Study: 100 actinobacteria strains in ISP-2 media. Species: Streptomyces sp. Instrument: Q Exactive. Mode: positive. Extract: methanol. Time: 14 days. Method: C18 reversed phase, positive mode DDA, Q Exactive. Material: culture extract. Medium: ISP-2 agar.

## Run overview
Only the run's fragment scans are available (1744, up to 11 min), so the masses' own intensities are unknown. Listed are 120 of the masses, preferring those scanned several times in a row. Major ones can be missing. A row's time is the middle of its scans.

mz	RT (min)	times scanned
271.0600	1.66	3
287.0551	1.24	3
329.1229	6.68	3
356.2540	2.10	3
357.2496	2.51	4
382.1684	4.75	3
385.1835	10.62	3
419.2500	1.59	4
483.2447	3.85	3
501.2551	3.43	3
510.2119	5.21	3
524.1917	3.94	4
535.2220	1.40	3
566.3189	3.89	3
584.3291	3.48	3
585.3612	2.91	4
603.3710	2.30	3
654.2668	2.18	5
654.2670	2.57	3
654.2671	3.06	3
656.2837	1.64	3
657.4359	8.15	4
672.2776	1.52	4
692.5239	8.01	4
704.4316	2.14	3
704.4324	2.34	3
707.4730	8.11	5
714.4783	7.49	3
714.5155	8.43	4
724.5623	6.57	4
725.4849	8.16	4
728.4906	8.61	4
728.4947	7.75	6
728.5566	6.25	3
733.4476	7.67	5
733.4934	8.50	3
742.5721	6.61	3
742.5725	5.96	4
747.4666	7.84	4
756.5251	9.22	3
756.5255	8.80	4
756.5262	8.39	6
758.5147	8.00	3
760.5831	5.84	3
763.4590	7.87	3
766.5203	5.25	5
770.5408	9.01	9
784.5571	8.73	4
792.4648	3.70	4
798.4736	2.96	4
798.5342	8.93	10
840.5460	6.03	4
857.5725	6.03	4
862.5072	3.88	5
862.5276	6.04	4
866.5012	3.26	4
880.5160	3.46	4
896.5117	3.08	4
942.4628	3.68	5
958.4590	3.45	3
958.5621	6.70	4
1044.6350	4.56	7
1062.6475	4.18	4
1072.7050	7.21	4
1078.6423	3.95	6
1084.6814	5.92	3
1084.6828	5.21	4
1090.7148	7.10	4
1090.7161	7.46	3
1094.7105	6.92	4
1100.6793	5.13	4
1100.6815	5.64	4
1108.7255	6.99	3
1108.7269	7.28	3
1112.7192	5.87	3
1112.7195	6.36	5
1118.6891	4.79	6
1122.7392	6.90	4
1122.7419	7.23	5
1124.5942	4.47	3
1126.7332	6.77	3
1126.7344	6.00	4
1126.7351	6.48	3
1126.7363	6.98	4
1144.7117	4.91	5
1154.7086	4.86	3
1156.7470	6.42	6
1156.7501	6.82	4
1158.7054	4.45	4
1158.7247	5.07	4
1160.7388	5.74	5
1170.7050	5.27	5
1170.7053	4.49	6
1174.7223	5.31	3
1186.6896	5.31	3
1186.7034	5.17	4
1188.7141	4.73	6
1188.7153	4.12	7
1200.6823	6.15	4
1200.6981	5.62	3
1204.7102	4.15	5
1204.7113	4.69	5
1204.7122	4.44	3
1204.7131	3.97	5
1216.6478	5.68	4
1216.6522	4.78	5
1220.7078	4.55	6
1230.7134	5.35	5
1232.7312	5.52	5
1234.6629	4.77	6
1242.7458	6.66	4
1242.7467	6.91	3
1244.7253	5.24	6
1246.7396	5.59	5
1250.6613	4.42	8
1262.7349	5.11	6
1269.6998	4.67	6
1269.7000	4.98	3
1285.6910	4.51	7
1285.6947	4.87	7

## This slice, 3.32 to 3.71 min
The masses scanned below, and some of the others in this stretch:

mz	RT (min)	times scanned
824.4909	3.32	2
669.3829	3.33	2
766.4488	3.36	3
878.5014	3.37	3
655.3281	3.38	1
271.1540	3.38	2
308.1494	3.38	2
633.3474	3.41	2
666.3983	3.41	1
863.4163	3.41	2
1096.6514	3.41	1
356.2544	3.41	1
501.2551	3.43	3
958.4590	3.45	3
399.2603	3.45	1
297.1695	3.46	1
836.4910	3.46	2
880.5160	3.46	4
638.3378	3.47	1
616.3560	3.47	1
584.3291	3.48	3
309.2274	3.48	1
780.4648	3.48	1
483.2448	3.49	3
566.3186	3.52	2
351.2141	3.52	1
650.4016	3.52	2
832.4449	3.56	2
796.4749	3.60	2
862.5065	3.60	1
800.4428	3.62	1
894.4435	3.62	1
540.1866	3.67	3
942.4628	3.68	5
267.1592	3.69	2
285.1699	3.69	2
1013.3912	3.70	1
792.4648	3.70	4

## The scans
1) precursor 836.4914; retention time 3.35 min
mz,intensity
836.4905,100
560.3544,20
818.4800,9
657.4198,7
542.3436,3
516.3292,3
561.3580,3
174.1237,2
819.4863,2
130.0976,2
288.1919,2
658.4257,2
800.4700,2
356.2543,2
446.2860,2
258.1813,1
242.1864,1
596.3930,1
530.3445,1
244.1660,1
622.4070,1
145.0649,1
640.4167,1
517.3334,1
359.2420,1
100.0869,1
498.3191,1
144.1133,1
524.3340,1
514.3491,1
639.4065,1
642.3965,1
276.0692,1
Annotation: Neutral losses: H2O to 818.4800. Low-mass fragments fit 174.1237 C7H16N3O2+, 130.0976 C5H12N3O+.

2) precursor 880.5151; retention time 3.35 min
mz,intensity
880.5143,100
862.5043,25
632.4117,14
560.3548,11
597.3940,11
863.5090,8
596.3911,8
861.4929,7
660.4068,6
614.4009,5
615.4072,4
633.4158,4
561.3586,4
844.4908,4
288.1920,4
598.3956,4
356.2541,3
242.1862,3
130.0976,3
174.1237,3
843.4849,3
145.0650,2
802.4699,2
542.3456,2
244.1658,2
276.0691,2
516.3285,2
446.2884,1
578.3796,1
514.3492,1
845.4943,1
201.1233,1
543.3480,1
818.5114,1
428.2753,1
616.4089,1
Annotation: Best ion formula, uncertain: C44H71N7NaO10+. Estimated probability 0.56.
Peaks:
m/z 880.5143 C44H71N7NaO10+ (precursor)
m/z 862.5043 C44H69N7NaO9+ (loss of H2O)
m/z 244.1658 C11H22N3O3+
m/z 242.1862 C12H24N3O2+
m/z 201.1233 C9H17N2O3+
m/z 174.1237 C7H16N3O2+
m/z 145.0650 C10H9O+
m/z 130.0976 C5H12N3O+

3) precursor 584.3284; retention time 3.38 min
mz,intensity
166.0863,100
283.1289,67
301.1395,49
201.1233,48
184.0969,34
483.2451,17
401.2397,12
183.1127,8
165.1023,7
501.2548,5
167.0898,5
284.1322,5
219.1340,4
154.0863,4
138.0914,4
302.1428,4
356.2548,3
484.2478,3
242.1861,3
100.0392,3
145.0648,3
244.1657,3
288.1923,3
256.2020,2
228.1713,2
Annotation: The ion is C27H46N5O9+. Estimated probability 0.97.
Peaks:
m/z 501.2548 C22H37N4O9+ (loss of C5H9N)
m/z 483.2451 C22H35N4O8+
m/z 401.2397 C18H33N4O6+
m/z 301.1395 C13H21N2O6+
m/z 283.1289 C13H19N2O5+
m/z 219.1340 C9H19N2O4+
m/z 201.1233 C9H17N2O3+
m/z 184.0969 C9H14NO3+
m/z 183.1127 C9H15N2O2+
m/z 166.0863 C9H12NO2+
m/z 165.1023 C9H13N2O+

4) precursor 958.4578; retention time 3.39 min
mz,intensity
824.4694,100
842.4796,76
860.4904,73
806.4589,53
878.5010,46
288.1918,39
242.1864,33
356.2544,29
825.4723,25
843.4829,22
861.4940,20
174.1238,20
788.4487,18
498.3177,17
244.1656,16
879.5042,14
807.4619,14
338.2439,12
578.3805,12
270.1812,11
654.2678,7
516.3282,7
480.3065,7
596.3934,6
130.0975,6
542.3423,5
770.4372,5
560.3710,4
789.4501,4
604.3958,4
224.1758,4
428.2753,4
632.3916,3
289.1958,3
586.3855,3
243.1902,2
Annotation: Neutral losses: SO3 to 878.5010. Low-mass fragments fit 174.1238 C7H16N3O2+, 130.0975 C5H12N3O+.

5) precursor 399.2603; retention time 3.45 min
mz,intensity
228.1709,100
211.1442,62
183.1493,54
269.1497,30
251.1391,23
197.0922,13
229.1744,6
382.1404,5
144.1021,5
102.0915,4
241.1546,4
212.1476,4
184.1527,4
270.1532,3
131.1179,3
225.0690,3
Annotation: Best ion formula, uncertain: C19H35N4O5+. Estimated probability 0.76.
Peaks:
m/z 269.1497 C13H21N2O4+
m/z 251.1391 C13H19N2O3+
m/z 228.1709 C11H22N3O2+
m/z 211.1442 C11H19N2O2+
m/z 197.0922 C9H13N2O3+
m/z 183.1493 C10H19N2O+
m/z 144.1021 C7H14NO2+
m/z 102.0915 C5H12NO+

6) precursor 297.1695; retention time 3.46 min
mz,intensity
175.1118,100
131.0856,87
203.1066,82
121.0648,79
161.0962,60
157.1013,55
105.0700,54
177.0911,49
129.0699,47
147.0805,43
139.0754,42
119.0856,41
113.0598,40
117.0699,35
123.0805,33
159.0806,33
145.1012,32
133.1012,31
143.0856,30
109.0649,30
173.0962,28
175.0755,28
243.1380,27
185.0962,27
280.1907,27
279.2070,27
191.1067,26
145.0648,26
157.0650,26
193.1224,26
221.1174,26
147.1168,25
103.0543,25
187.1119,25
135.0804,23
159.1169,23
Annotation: The ion is C16H25O5+. Estimated probability 1.00.
Peaks:
m/z 243.1380 C16H19O2+ (loss of 3 H2O)
m/z 221.1174 C13H17O3+ (loss of C3H8O2)
m/z 203.1066 C13H15O2+
m/z 193.1224 C12H17O2+
m/z 191.1067 C12H15O2+
m/z 187.1119 C13H15O+
m/z 185.0962 C13H13O+
m/z 177.0911 C11H13O2+
m/z 175.1118 C12H15O+
m/z 161.0962 C11H13O+
m/z 159.1169 C12H15+
m/z 159.0806 C11H11O+
m/z 157.1013 C12H13+
m/z 157.0650 C11H9O+
m/z 147.1168 C11H15+
m/z 147.0805 C10H11O+
m/z 145.1012 C11H13+
m/z 145.0648 C10H9O+
m/z 143.0856 C11H11+
m/z 139.0754 C8H11O2+
m/z 135.0804 C9H11O+
m/z 133.1012 C10H13+
m/z 131.0856 C10H11+
m/z 129.0699 C10H9+
m/z 123.0805 C8H11O+
m/z 121.0648 C8H9O+
m/z 119.0856 C9H11+
m/z 117.0699 C9H9+
m/z 113.0598 C6H9O2+
m/z 109.0649 C7H9O+
m/z 105.0700 C8H9+
m/z 103.0543 C8H7+

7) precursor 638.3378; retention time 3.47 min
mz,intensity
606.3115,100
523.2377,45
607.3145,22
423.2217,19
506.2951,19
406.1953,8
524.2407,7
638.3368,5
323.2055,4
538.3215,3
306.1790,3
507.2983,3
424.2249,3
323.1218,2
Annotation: Likely formula C28H49N5O10 ([M+Na]+, ion C28H49N5NaO10+). Another ion of the same compound would help confirm this. Estimated probability 0.72.
Peaks:
m/z 638.3368 C28H49N5NaO10+ (precursor)
m/z 606.3115 C27H45N5NaO9+ (loss of CH4O)
m/z 523.2377 C22H36N4NaO9+
m/z 506.2951 C23H41N5NaO6+
m/z 406.1953 C18H29N3NaO6+

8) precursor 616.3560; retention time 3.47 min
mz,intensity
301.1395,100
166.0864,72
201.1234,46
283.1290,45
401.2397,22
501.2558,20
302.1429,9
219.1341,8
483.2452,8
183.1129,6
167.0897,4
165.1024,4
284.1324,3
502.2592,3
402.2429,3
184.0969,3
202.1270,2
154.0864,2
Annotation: Comes out with scan 7, and together they fit one molecule, C28H49N5O10, as [M+Na]+ there and [M+H]+ here. That would make the ion C28H50N5O10+.
Peaks:
m/z 501.2558 C22H37N4O9+
m/z 483.2452 C22H35N4O8+
m/z 301.1395 C13H21N2O6+
m/z 283.1290 C13H19N2O5+
m/z 219.1341 C9H19N2O4+
m/z 201.1234 C9H17N2O3+
m/z 183.1129 C9H15N2O2+
m/z 166.0864 C9H12NO2+

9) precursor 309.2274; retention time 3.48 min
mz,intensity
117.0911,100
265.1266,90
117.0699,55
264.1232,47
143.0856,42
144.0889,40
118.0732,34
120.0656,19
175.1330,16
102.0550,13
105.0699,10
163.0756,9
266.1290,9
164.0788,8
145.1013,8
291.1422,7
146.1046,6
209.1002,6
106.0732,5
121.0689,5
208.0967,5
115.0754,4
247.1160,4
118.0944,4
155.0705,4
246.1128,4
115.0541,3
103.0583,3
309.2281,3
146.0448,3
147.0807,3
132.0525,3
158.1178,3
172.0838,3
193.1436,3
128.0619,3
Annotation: Tentatively PPG (5), CC(O)COC(C)COC(C)COC(C)COC(C)CO or a related isomer (C15H32O6, [M+H]+).

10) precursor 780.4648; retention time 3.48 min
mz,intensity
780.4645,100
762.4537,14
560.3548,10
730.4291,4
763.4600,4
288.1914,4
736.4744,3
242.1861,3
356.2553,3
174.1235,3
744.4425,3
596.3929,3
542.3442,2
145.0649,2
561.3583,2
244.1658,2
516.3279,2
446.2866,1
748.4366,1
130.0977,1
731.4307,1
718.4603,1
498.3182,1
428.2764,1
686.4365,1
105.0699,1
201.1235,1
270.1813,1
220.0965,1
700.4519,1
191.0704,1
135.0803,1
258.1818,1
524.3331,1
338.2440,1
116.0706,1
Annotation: Neutral losses: H2O to 762.4537, 2 H2O to 744.4425, CO2 to 736.4744. Low-mass fragments fit 174.1235 C7H16N3O2+, 135.0803 C9H11O+, 130.0977 C5H12N3O+, 116.0706 C5H10NO2+, 105.0699 C8H9+.

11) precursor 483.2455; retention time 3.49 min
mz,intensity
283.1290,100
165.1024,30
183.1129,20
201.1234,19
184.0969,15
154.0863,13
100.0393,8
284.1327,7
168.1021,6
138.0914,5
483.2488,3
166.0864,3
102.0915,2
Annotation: Best ion formula, uncertain: C22H35N4O8+. Estimated probability 0.57.
Peaks:
m/z 483.2488 C22H35N4O8+ (precursor)
m/z 283.1290 C13H19N2O5+
m/z 201.1234 C9H17N2O3+
m/z 184.0969 C9H14NO3+
m/z 183.1129 C9H15N2O2+
m/z 168.1021 C9H14NO2+
m/z 165.1024 C9H13N2O+
m/z 154.0863 C8H12NO2+
m/z 138.0914 C8H12NO+
m/z 100.0393 C4H6NO2+

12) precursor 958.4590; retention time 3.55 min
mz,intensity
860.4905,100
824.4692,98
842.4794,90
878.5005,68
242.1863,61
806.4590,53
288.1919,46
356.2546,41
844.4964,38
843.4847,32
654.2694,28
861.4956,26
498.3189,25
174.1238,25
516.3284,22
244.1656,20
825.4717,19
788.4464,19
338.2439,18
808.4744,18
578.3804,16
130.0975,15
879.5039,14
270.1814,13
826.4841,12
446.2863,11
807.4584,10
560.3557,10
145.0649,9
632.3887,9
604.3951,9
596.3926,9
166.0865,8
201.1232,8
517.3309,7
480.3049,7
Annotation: Neutral losses: SO3 to 878.5005. Low-mass fragments fit 174.1238 C7H16N3O2+, 166.0865 C9H12NO2+, 130.0975 C5H12N3O+.

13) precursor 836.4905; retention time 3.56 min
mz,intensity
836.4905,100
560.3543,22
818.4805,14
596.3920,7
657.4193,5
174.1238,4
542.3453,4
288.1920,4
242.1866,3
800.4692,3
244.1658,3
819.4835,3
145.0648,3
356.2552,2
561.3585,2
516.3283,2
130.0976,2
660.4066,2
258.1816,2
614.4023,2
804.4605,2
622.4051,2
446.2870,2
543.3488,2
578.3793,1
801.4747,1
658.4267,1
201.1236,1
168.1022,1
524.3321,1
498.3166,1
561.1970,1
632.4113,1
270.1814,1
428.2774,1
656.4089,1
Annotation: Neutral losses: H2O to 818.4805, 2 H2O to 800.4692. Low-mass fragments fit 174.1238 C7H16N3O2+, 168.1022 C9H14NO2+, 130.0976 C5H12N3O+.

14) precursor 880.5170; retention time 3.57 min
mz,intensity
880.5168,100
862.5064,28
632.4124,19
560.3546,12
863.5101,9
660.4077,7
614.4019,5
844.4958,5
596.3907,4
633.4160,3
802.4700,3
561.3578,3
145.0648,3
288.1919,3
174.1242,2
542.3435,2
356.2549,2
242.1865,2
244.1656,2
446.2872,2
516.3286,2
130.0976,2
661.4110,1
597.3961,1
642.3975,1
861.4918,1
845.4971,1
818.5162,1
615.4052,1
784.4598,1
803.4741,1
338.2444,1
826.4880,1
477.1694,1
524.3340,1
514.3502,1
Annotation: Best ion formula, uncertain: C44H71N7NaO10+. Estimated probability 0.56.
Peaks:
m/z 880.5168 C44H71N7NaO10+ (precursor)
m/z 862.5064 C44H69N7NaO9+ (loss of H2O)
m/z 244.1656 C11H22N3O3+
m/z 242.1865 C12H24N3O2+
m/z 174.1242 C7H16N3O2+
m/z 145.0648 C10H9O+
m/z 130.0976 C5H12N3O+

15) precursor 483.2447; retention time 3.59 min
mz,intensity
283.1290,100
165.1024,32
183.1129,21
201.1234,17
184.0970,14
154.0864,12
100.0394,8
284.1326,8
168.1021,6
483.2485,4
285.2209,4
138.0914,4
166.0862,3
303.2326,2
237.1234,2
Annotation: Best ion formula, uncertain: C22H35N4O8+. Estimated probability 0.57.
Peaks:
m/z 483.2485 C22H35N4O8+ (precursor)
m/z 283.1290 C13H19N2O5+
m/z 201.1234 C9H17N2O3+
m/z 184.0970 C9H14NO3+
m/z 183.1129 C9H15N2O2+
m/z 168.1021 C9H14NO2+
m/z 165.1024 C9H13N2O+
m/z 154.0864 C8H12NO2+
m/z 100.0394 C4H6NO2+

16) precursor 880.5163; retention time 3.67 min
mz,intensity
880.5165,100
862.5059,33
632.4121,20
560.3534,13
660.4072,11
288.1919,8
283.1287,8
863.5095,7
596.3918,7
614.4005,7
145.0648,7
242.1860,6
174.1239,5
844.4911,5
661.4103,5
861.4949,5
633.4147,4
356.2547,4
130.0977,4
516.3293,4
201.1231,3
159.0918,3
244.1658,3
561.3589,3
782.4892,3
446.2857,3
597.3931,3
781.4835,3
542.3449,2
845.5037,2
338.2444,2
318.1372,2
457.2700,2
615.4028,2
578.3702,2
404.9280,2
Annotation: Best ion formula, uncertain: C44H71N7NaO10+. Estimated probability 0.56.
Peaks:
m/z 880.5165 C44H71N7NaO10+ (precursor)
m/z 862.5059 C44H69N7NaO9+ (loss of H2O)
m/z 288.1919 C13H26N3O4+
m/z 244.1658 C11H22N3O3+
m/z 242.1860 C12H24N3O2+
m/z 201.1231 C9H17N2O3+
m/z 174.1239 C7H16N3O2+
m/z 159.0918 C10H11N2+
m/z 145.0648 C10H9O+
m/z 130.0977 C5H12N3O+

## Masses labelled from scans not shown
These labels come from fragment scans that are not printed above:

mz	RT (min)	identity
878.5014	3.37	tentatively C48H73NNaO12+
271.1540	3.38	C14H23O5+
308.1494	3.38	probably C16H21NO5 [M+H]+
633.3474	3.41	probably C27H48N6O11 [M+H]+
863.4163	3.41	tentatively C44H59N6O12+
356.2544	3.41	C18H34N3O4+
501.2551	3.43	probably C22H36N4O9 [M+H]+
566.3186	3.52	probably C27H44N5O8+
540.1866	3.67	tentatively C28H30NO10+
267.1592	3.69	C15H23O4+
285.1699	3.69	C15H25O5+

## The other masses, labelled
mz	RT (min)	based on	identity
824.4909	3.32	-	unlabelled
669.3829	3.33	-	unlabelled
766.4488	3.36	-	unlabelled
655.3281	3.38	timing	probably [M+Na]+ of the molecule that gives 633.3474 (C27H48N6O11)
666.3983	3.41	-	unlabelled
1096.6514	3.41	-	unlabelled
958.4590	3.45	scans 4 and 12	unlabelled
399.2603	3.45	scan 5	tentatively C19H35N4O5+
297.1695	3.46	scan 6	C16H25O5+
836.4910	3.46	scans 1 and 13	unlabelled
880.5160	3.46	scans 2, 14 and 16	tentatively C44H71N7NaO10+
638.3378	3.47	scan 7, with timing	probably [M+Na]+ of the molecule that gives 616.3560 (C28H49N5O10)
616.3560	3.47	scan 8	probably C28H49N5O10 [M+H]+
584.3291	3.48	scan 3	C27H46N5O9+
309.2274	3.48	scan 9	tentatively PPG (5) or an isomer, C15H32O6 [M+H]+, usually a lab contaminant
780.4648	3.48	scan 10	unlabelled
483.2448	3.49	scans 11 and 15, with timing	probably [M+H-H2O]+ of the molecule that gives 501.2551 (C22H36N4O9)
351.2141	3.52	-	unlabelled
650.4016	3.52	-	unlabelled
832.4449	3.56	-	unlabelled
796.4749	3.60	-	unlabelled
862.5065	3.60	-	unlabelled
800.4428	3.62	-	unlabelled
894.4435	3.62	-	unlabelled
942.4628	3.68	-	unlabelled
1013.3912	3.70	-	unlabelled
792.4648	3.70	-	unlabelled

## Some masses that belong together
- At 3.41 min, 2 masses probably come from one molecule, C27H48N6O11: 633.3474 [M+H]+ and 655.3281 [M+Na]+.
- At 3.43 min, 2 masses probably come from one molecule, C22H36N4O9: 501.2551 [M+H]+ and 483.2448 [M+H-H2O]+.
- At 3.47 min, 2 masses probably come from one molecule, C28H49N5O10: 616.3560 [M+H]+ and 638.3378 [M+Na]+.